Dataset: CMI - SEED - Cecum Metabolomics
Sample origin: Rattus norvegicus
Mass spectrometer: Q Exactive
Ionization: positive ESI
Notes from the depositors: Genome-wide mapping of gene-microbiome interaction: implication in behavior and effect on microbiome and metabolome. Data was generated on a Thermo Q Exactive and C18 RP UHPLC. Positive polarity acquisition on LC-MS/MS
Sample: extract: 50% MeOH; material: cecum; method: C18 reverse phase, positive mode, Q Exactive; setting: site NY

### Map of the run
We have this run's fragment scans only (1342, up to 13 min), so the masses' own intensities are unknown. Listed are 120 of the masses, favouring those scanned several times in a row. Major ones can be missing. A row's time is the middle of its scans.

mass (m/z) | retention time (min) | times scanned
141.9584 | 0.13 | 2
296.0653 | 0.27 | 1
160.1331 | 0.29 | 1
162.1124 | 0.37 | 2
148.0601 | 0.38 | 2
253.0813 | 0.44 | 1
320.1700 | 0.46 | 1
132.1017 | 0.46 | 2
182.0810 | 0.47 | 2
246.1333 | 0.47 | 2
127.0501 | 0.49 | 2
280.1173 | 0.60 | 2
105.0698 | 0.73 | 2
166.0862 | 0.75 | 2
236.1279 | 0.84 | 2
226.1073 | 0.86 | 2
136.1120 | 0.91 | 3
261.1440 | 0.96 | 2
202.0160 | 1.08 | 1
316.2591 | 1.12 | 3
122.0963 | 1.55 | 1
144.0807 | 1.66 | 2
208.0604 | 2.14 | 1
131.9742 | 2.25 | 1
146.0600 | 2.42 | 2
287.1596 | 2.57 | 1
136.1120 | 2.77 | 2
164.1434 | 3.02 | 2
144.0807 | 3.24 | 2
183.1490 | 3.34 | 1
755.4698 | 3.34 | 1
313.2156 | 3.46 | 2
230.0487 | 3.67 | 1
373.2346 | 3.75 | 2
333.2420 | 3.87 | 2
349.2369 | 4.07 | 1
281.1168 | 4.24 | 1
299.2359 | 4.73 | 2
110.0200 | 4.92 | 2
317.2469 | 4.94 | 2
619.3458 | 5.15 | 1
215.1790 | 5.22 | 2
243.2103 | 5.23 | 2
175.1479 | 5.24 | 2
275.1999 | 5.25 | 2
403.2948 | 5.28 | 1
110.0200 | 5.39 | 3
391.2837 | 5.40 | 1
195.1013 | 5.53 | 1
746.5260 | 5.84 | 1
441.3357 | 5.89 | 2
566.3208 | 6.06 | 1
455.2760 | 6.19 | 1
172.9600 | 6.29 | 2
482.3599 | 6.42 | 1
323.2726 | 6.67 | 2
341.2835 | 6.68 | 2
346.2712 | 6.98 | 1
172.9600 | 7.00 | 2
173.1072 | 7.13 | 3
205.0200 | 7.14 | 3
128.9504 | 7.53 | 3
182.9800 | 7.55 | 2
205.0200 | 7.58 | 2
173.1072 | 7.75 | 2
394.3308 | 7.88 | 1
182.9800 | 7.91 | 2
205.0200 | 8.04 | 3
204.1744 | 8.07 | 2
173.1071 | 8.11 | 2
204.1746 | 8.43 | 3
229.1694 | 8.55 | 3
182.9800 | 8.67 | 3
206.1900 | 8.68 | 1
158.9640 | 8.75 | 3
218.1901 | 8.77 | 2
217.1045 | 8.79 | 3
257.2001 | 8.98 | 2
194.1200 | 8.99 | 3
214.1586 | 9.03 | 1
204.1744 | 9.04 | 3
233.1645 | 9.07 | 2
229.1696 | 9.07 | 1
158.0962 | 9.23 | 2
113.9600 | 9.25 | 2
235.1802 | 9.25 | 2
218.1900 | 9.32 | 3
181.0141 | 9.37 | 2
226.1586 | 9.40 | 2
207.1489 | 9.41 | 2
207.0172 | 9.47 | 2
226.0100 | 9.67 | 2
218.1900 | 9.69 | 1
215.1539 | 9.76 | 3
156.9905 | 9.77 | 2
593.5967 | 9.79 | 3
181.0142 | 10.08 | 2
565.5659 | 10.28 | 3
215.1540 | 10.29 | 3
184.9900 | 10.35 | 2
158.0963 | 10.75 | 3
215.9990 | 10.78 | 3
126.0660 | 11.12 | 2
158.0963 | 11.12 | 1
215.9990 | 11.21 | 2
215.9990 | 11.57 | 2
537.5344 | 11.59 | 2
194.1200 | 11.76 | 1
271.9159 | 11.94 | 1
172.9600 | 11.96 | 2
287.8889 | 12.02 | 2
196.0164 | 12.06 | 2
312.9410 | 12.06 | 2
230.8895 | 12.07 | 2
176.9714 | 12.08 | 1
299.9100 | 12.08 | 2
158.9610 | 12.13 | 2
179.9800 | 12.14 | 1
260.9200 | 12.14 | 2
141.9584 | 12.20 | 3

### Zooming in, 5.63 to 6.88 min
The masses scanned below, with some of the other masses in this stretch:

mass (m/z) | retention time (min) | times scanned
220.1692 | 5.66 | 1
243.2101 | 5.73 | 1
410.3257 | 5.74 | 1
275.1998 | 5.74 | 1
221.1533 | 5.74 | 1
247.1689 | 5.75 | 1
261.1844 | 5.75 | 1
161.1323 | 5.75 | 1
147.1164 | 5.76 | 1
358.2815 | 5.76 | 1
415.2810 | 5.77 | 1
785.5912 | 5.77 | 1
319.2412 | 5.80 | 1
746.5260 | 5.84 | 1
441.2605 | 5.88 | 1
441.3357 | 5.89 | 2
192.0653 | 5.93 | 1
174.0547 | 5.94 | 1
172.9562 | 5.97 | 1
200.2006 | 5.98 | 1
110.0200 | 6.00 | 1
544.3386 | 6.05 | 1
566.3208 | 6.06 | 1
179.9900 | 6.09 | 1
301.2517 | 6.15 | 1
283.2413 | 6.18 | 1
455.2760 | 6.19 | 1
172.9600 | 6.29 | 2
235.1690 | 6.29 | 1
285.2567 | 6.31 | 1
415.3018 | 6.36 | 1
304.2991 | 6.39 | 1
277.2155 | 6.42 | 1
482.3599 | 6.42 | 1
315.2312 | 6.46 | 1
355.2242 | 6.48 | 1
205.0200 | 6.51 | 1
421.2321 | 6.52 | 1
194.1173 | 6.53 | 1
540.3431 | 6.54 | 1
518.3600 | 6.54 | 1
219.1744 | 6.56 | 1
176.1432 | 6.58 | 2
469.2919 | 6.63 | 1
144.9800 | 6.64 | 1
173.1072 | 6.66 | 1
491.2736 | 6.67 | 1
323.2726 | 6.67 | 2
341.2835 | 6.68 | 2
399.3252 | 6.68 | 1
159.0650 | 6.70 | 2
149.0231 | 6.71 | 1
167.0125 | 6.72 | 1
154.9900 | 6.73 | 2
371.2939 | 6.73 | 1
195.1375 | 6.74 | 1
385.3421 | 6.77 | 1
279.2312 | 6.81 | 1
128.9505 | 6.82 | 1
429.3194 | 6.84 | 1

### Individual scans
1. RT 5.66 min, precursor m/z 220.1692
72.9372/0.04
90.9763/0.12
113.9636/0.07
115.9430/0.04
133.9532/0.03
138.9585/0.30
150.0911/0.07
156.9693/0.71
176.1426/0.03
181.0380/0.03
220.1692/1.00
Tentative composition C14H22NO+. This ion alone may not settle the call. Much of the strong signal is not assigned to this ion.

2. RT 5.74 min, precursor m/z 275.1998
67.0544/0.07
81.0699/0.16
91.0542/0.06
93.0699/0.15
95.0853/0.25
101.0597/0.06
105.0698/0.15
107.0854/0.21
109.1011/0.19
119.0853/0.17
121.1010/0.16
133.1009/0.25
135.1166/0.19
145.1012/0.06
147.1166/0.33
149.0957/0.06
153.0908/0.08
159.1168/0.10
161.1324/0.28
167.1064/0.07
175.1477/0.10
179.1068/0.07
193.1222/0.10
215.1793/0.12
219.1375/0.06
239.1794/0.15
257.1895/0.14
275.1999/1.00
Composition C18H27O2+; not identified further. Class: Fatty Acyls.
Peaks:
- m/z 275.1999 precursor
- m/z 257.1895 C18H25O+ (H2O lost)
- m/z 239.1794 C18H23+ (2 H2O lost)
- m/z 219.1375 C14H19O2+ (C4H8 lost)
- m/z 215.1793 C16H23+ (C2H4O2 lost)
- m/z 193.1222 C12H17O2+ (C6H10 lost)
- m/z 179.1068 C11H15O2+ (C7H12 lost)
- m/z 175.1477 C13H19+ (C5H8O2 lost)
- m/z 167.1064 C10H15O2+ (C8H12 lost)
- m/z 161.1324 C12H17+ (C6H10O2 lost)
- m/z 159.1168 C12H15+ (C6H12O2 lost)
- m/z 153.0908 C9H13O2+ (C9H14 lost)
- m/z 149.0957 C10H13O+ (C8H14O lost)
- m/z 147.1166 C11H15+ (C7H12O2 lost)
- m/z 145.1012 C11H13+ (C7H14O2 lost)
- m/z 135.1166 C10H15+ (C8H12O2 lost)
- m/z 133.1009 C10H13+ (C8H14O2 lost)
- m/z 121.1010 C9H13+ (C9H14O2 lost)
- m/z 119.0853 C9H11+ (C9H16O2 lost)
- m/z 109.1011 C8H13+ (C10H14O2 lost)
- m/z 107.0854 C8H11+ (C10H16O2 lost)
- m/z 105.0698 C8H9+ (C10H18O2 lost)
- m/z 101.0597 C5H9O2+ (C13H18 lost)
- m/z 95.0853 C7H11+ (C11H16O2 lost)
- m/z 93.0699 C7H9+ (C11H18O2 lost)
- m/z 91.0542 C7H7+ (C11H20O2 lost)
- m/z 81.0699 C6H9+ (C12H18O2 lost)
- m/z 67.0544 C5H7+

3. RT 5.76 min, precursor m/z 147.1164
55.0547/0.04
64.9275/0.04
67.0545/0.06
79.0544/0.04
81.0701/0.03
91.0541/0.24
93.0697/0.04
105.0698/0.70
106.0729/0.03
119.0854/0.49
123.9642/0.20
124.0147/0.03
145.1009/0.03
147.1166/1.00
Composition C11H15+; not identified further.
Peaks:
- m/z 147.1166 precursor
- m/z 119.0854 C9H11+ (C2H4 lost)
- m/z 105.0698 C8H9+ (C3H6 lost)
- m/z 93.0697 C7H9+ (C4H6 lost)
- m/z 91.0541 C7H7+ (C4H8 lost)
- m/z 81.0701 C6H9+ (C5H6 lost)
- m/z 79.0544 C6H7+ (C5H8 lost)
- m/z 67.0545 C5H7+ (C6H8 lost)
- m/z 55.0547 C4H7+ (C7H8 lost)

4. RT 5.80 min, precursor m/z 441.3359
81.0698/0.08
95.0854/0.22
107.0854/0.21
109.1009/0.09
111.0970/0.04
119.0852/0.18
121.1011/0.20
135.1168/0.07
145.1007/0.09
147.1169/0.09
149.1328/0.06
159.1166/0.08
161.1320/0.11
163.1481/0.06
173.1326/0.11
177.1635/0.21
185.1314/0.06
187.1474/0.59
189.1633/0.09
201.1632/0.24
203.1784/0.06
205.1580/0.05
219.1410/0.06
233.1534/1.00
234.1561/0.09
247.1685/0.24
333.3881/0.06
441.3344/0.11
Composition C29H45O3+; not identified further.
Peaks:
- m/z 441.3344 precursor
- m/z 247.1685 C16H23O2+ (C13H22O lost)
- m/z 233.1534 C15H21O2+
- m/z 205.1580 C14H21O+
- m/z 203.1784 C15H23+
- m/z 201.1632 C15H21+
- m/z 189.1633 C14H21+
- m/z 187.1474 C14H19+
- m/z 185.1314 C14H17+
- m/z 177.1635 C13H21+
- m/z 173.1326 C13H17+
- m/z 163.1481 C12H19+
- m/z 161.1320 C12H17+
- m/z 159.1166 C12H15+
- m/z 149.1328 C11H17+
- m/z 147.1169 C11H15+
- m/z 145.1007 C11H13+
- m/z 135.1168 C10H15+
- m/z 121.1011 C9H13+
- m/z 119.0852 C9H11+
- m/z 109.1009 C8H13+
- m/z 107.0854 C8H11+
- m/z 95.0854 C7H11+
- m/z 81.0698 C6H9+

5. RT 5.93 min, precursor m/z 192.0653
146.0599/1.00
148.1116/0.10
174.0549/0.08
Likely (2-oxo-2,3-dihydro-1H-indol-3-yl)acetic acid, O=C(O)CC1C(O)=Nc2ccccc21 (C10H9NO3, [M+H]+). Class: Indoles and derivatives.
Peaks:
- m/z 174.0549 C10H8NO2+ (H2O lost)
- m/z 146.0599 C9H8NO+ (CH2O2 lost)
Candidates for C10H9NO3 [M+H]+, with the chance of each:
- (2-oxo-2,3-dihydro-1H-indol-3-yl)acetic acid, O=C(O)CC1C(O)=Nc2ccccc21, p=0.76
- 4-hydroxy-1,2-dihydroquinoline-2-carboxylic acid, O=C(O)C1C=C(O)c2ccccc2N1, p=0.03
- something else, p=0.21

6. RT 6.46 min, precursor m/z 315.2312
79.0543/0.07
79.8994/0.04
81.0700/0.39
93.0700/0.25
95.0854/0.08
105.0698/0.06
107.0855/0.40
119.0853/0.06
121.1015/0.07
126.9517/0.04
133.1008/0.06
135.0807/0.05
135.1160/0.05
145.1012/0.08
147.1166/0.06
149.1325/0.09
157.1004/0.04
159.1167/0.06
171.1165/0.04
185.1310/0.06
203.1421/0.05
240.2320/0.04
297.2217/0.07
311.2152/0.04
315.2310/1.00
Ion C21H31O2+, likely [M+H]+ of C21H30O2; structure open. Class: Steroids and steroid derivatives.
Peaks:
- m/z 315.2310 precursor
- m/z 297.2217 C21H29O+ (H2O lost)
- m/z 203.1421 C14H19O+ (C7H12O lost)
- m/z 171.1165 C13H15+ (C8H16O2 lost)
- m/z 159.1167 C12H15+ (C9H16O2 lost)
- m/z 157.1004 C12H13+ (C9H18O2 lost)
- m/z 149.1325 C11H17+ (C10H14O2 lost)
- m/z 147.1166 C11H15+ (C10H16O2 lost)
- m/z 145.1012 C11H13+ (C10H18O2 lost)
- m/z 135.1160 C10H15+ (C11H16O2 lost)
- m/z 135.0807 C9H11O+ (C12H20O lost)
- m/z 133.1008 C10H13+ (C11H18O2 lost)
- m/z 121.1015 C9H13+ (C12H18O2 lost)
- m/z 119.0853 C9H11+ (C12H20O2 lost)
- m/z 107.0855 C8H11+
- m/z 105.0698 C8H9+
- m/z 95.0854 C7H11+
- m/z 93.0700 C7H9+
- m/z 81.0700 C6H9+
- m/z 79.0543 C6H7+
Candidates for C21H30O2 [M+H]+, with the chance of each:
- CC12CCC=CC1=CCC1C2CCC2(C)C(C(=O)CO)CCC12, p=0.25
- CC12CCC3C4CCCC=C4CCC3C1CCC21CCC(=O)O1, p=0.05
- CC12CC=CC=C1CCC1C2CCC2(C)C(CC(=O)O)CCC12, p=0.03
- CC(=O)C1=CC=C2C3CCC4CC(O)CCC4(C)C3CCC12C (in silico), p=0.03
- something else, p=0.64

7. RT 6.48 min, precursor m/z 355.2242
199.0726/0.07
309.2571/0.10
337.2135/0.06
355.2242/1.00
Tentative composition C21H32NaO3+.
Peaks:
- m/z 355.2242 precursor
- m/z 337.2135 C21H30NaO2+ (H2O lost)
- m/z 199.0726 C11H12NaO2+ (C10H20O lost)

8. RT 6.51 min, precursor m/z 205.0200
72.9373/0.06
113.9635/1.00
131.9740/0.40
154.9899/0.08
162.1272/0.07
Reads as inorganic or metal-containing ion.

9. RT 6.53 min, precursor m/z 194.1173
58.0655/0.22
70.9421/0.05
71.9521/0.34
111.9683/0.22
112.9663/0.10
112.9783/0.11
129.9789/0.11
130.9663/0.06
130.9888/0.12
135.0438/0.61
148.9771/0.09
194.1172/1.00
Ion C11H16NO2+, likely [M]+ of C11H16NO2; structure open.

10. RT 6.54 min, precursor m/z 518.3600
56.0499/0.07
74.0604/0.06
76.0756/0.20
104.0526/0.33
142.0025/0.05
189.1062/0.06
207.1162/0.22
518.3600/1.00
Fragments with one fitting formula: 76.0756 C3H10NO+, 74.0604 C3H8NO+, 56.0499 C3H6N+. No formula scored well. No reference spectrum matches.

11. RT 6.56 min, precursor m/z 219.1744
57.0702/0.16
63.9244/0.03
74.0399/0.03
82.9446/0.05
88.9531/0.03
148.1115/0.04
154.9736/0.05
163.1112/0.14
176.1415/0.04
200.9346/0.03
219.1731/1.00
Tentative composition C15H23O+.
Peaks:
- m/z 219.1731 precursor
- m/z 163.1112 C11H15O+ (C4H8 lost)
- m/z 57.0702 C4H9+ (C11H14O lost)
Candidates for C15H22O [M+H]+, with the chance of each:
- 3,5-Di-tert-butylbenzaldehyde, CC(C)(C)c1cc(C=O)cc(C(C)(C)C)c1, p=0.18
- something else, p=0.82

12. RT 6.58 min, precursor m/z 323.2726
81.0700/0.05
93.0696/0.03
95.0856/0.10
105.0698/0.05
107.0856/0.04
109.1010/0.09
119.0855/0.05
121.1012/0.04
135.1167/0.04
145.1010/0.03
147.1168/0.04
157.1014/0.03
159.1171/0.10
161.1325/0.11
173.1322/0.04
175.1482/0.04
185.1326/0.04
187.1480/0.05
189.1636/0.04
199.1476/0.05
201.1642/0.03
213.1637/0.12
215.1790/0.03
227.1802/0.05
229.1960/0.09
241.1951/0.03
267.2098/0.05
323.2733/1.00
Composition C24H35+; not identified further.
Peaks:
- m/z 323.2733 precursor
- m/z 267.2098 C20H27+ (C4H8 lost)
- m/z 241.1951 C18H25+ (C6H10 lost)
- m/z 215.1790 C16H23+ (C8H12 lost)
- m/z 213.1637 C16H21+ (C8H14 lost)
- m/z 201.1642 C15H21+ (C9H14 lost)
- m/z 199.1476 C15H19+ (C9H16 lost)
- m/z 189.1636 C14H21+ (C10H14 lost)
- m/z 187.1480 C14H19+ (C10H16 lost)
- m/z 185.1326 C14H17+ (C10H18 lost)
- m/z 175.1482 C13H19+ (C11H16 lost)
- m/z 173.1322 C13H17+ (C11H18 lost)
- m/z 161.1325 C12H17+ (C12H18 lost)
- m/z 159.1171 C12H15+ (C12H20 lost)
- m/z 157.1014 C12H13+ (C12H22 lost)
- m/z 147.1168 C11H15+ (C13H20 lost)
- m/z 145.1010 C11H13+ (C13H22 lost)
- m/z 135.1167 C10H15+ (C14H20 lost)
- m/z 121.1012 C9H13+
- m/z 119.0855 C9H11+
- m/z 109.1010 C8H13+
- m/z 107.0856 C8H11+
- m/z 105.0698 C8H9+
- m/z 95.0856 C7H11+
- m/z 93.0696 C7H9+
- m/z 81.0700 C6H9+

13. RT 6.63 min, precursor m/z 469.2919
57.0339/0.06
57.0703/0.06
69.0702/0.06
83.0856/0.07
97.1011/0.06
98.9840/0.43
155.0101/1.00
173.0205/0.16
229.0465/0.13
Lipid LPG O-16:1 (C22H45O8P, [M+H]+); chains and positions are not fixed.
Peaks:
- m/z 229.0465 C6H14O7P+
- m/z 173.0205 C3H10O6P+
- m/z 155.0101 C3H8O5P+
- m/z 98.9840 H4O4P+
- m/z 97.1011 C7H13+
- m/z 83.0856 C6H11+
- m/z 69.0702 C5H9+
- m/z 57.0703 C4H9+
- m/z 57.0339 C3H5O+

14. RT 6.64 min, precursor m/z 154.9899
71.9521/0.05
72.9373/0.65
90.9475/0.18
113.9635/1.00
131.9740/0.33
Reads as inorganic or metal-containing ion.

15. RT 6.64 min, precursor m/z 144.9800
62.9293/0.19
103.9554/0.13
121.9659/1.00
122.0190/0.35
Reads as inorganic or metal-containing ion.

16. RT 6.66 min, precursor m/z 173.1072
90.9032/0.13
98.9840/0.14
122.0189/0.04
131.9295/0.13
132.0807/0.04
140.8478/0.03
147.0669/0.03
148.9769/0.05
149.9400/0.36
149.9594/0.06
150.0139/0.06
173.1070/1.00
Reads as inorganic or metal-containing ion.

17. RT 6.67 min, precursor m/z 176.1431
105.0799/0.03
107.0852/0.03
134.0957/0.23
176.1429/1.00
Composition C12H18N+; not identified further.
Peaks:
- m/z 176.1429 precursor
- m/z 134.0957 C9H12N+ (C3H6 lost)
- m/z 107.0852 C8H11+ (C4H7N lost)

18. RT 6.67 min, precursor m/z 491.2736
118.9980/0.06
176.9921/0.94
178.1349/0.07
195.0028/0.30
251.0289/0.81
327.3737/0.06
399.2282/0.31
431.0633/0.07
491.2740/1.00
Elutes with scan 13, and together they fit one molecule, C22H45O8P, as [M+H]+ there and [M+Na]+ here. Probably LPG O-16:1, C22H45O8P, as [M+Na]+.
Peaks:
- m/z 491.2740 precursor
- m/z 399.2282 C21H36O5P+
- m/z 251.0289 C6H13NaO7P+
- m/z 195.0028 C3H9NaO6P+
- m/z 176.9921 C3H7NaO5P+
- m/z 118.9980 C3H3O5+

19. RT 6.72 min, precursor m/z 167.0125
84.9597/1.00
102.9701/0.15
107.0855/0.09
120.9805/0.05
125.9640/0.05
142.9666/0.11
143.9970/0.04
Reads as inorganic or metal-containing ion.

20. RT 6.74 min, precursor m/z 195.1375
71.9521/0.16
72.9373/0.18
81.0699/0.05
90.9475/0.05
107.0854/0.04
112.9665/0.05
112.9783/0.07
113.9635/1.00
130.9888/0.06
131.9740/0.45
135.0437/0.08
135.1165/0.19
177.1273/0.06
Ion C12H19O2+, likely [M+H]+ of C12H18O2; structure open. Much of the strong signal is not assigned to this ion.

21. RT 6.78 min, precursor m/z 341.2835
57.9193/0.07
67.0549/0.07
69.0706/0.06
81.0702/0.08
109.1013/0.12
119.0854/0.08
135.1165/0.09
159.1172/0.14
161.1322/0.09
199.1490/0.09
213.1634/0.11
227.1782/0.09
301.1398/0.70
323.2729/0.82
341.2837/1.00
Composition C24H37O+; not identified further.
Peaks:
- m/z 341.2837 precursor
- m/z 323.2729 C24H35+ (H2O lost)
- m/z 227.1782 C17H23+ (C7H14O lost)
- m/z 213.1634 C16H21+ (C8H16O lost)
- m/z 161.1322 C12H17+ (C12H20O lost)
- m/z 159.1172 C12H15+ (C12H22O lost)
- m/z 135.1165 C10H15+
- m/z 119.0854 C9H11+
- m/z 109.1013 C8H13+
- m/z 81.0702 C6H9+
- m/z 69.0706 C5H9+
- m/z 67.0549 C5H7+
Candidates, with the chance of each:
- C#CCC(C)C1CCC2C3CC=C4CC(O)CCC4(C)C3CCC12C as [M+H]+, p=0.06
- CC(CCCO)C1CCC2C3C(=O)CC4CC(O)CCC4(C)C3CCC12C as [M+H-2H2O]+, p=0.06
- Lithocholic acid, CC(CCC(=O)O)C1CCC2C3CCC4CC(O)CCC4(C)C3CCC12C as [M+H-2H2O]+, p=0.05
- something else, p=0.83

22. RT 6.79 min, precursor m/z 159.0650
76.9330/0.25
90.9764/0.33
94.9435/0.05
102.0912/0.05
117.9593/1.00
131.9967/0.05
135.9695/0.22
Reads as inorganic or metal-containing ion.

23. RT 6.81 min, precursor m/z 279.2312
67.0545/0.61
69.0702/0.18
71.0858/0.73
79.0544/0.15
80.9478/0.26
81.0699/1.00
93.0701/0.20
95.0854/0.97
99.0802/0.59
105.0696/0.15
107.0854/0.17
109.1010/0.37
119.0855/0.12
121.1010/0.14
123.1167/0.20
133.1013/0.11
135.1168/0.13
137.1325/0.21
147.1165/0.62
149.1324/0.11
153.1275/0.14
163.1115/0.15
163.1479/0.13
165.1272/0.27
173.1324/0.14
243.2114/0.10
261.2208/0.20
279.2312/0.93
Composition C18H31O2+; not identified further. Class: Fatty Acyls.
Peaks:
- m/z 279.2312 precursor
- m/z 261.2208 C18H29O+ (H2O lost)
- m/z 243.2114 C18H27+ (2 H2O lost)
- m/z 165.1272 C11H17O+ (C7H14O lost)
- m/z 163.1479 C12H19+ (C6H12O2 lost)
- m/z 163.1115 C11H15O+ (C7H16O lost)
- m/z 153.1275 C10H17O+ (C8H14O lost)
- m/z 149.1324 C11H17+ (C7H14O2 lost)
- m/z 147.1165 C11H15+ (C7H16O2 lost)
- m/z 137.1325 C10H17+ (C8H14O2 lost)
- m/z 135.1168 C10H15+ (C8H16O2 lost)
- m/z 133.1013 C10H13+ (C8H18O2 lost)
- m/z 123.1167 C9H15+ (C9H16O2 lost)
- m/z 121.1010 C9H13+ (C9H18O2 lost)
- m/z 119.0855 C9H11+ (C9H20O2 lost)
- m/z 109.1010 C8H13+ (C10H18O2 lost)
- m/z 107.0854 C8H11+ (C10H20O2 lost)
- m/z 105.0696 C8H9+ (C10H22O2 lost)
- m/z 99.0802 C6H11O+ (C12H20O lost)
- m/z 95.0854 C7H11+ (C11H20O2 lost)
- m/z 93.0701 C7H9+ (C11H22O2 lost)
- m/z 81.0699 C6H9+ (C12H22O2 lost)
- m/z 79.0544 C6H7+
- m/z 71.0858 C5H11+
- m/z 69.0702 C5H9+
- m/z 67.0545 C5H7+

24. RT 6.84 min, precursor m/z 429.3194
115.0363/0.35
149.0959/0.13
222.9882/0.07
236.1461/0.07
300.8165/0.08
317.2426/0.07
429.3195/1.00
Tentative composition C22H46NaO6+. This scan alone may not settle the call.
Peaks:
- m/z 429.3195 precursor
- m/z 149.0959 C10H13O+
- m/z 115.0363 C3H8NaO3+

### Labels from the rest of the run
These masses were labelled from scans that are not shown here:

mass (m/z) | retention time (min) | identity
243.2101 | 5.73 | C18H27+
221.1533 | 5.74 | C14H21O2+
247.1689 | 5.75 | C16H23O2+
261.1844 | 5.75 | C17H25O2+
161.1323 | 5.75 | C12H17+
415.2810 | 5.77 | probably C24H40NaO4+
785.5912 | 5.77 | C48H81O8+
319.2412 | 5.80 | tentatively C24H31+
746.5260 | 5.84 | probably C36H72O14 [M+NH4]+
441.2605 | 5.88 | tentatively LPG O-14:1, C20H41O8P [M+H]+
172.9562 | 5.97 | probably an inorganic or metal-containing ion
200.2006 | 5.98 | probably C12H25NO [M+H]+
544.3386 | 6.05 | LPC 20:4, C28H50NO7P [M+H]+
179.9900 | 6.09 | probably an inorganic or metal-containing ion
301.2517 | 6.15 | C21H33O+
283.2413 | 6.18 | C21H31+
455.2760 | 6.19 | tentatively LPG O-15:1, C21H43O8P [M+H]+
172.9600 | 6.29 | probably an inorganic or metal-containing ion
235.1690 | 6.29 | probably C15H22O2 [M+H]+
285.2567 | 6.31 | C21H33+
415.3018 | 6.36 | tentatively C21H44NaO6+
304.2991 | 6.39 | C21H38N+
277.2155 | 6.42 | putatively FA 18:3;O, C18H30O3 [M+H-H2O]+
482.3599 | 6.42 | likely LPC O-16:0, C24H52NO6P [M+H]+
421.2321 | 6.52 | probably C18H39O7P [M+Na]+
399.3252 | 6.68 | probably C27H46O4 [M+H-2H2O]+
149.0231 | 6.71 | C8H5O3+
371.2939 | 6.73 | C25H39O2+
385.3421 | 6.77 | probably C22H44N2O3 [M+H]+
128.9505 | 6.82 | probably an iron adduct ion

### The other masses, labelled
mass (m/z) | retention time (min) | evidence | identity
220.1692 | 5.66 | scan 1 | tentatively C14H22NO+ (the spectrum may be mixed)
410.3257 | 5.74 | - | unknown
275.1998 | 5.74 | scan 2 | C18H27O2+
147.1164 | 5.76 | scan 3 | C11H15+
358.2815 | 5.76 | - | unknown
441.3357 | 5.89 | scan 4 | C29H45O3+
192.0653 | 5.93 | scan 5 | likely (2-oxo-2,3-dihydro-1H-indol-3-yl)acetic acid, C10H9NO3 [M+H]+
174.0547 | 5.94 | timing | probably [M+H-H2O]+ of the molecule that gives 192.0653 (likely (2-oxo-2,3-dihydro-1H-indol-3-yl)acetic acid)
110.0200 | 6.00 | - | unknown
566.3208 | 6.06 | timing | probably [M+Na]+ of the molecule that gives 544.3386 (LPC 20:4)
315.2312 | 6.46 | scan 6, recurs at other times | probably C21H30O2 [M+H]+ (perhaps background, or a peak's tail)
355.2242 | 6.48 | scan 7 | tentatively C21H32NaO3+
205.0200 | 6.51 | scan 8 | probably an inorganic or metal-containing ion
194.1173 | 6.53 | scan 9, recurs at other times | probably C11H16NO2 [M]+ (perhaps background, or a peak's tail)
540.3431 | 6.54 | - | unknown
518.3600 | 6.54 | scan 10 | unknown
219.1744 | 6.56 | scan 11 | tentatively C15H23O+
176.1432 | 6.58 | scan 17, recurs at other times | C12H18N+ (perhaps background, or a peak's tail)
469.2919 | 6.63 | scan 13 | LPG O-16:1, C22H45O8P [M+H]+
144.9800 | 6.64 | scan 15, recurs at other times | probably an inorganic or metal-containing ion (perhaps background, or a peak's tail)
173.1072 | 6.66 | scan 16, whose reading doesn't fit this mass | unknown
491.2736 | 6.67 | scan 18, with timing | probably [M+Na]+ of the molecule that gives 469.2919 (LPG O-16:1)
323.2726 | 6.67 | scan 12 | C24H35+
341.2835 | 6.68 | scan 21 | C24H37O+
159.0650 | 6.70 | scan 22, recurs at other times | probably an inorganic or metal-containing ion (perhaps background, or a peak's tail)
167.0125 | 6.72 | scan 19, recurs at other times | probably an inorganic or metal-containing ion (perhaps background, or a peak's tail)
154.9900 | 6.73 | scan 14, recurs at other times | probably an inorganic or metal-containing ion (perhaps background, or a peak's tail)
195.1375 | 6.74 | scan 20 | probably C12H18O2 [M+H]+ (the spectrum may be mixed)
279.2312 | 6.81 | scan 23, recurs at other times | C18H31O2+ (perhaps background, or a peak's tail)
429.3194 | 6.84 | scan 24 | tentatively C22H46NaO6+

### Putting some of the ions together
- At 5.93 min, 2 masses probably come from one molecule, likely (2-oxo-2,3-dihydro-1H-indol-3-yl)acetic acid (C10H9NO3): 192.0653 [M+H]+ and 174.0547 [M+H-H2O]+.
- At 6.05 min, 2 masses probably come from one molecule, LPC 20:4 (C28H50NO7P): 544.3386 [M+H]+ and 566.3208 [M+Na]+.
- At 6.63 min, 2 masses probably come from one molecule, LPG O-16:1 (C22H45O8P): 469.2919 [M+H]+ and 491.2736 [M+Na]+.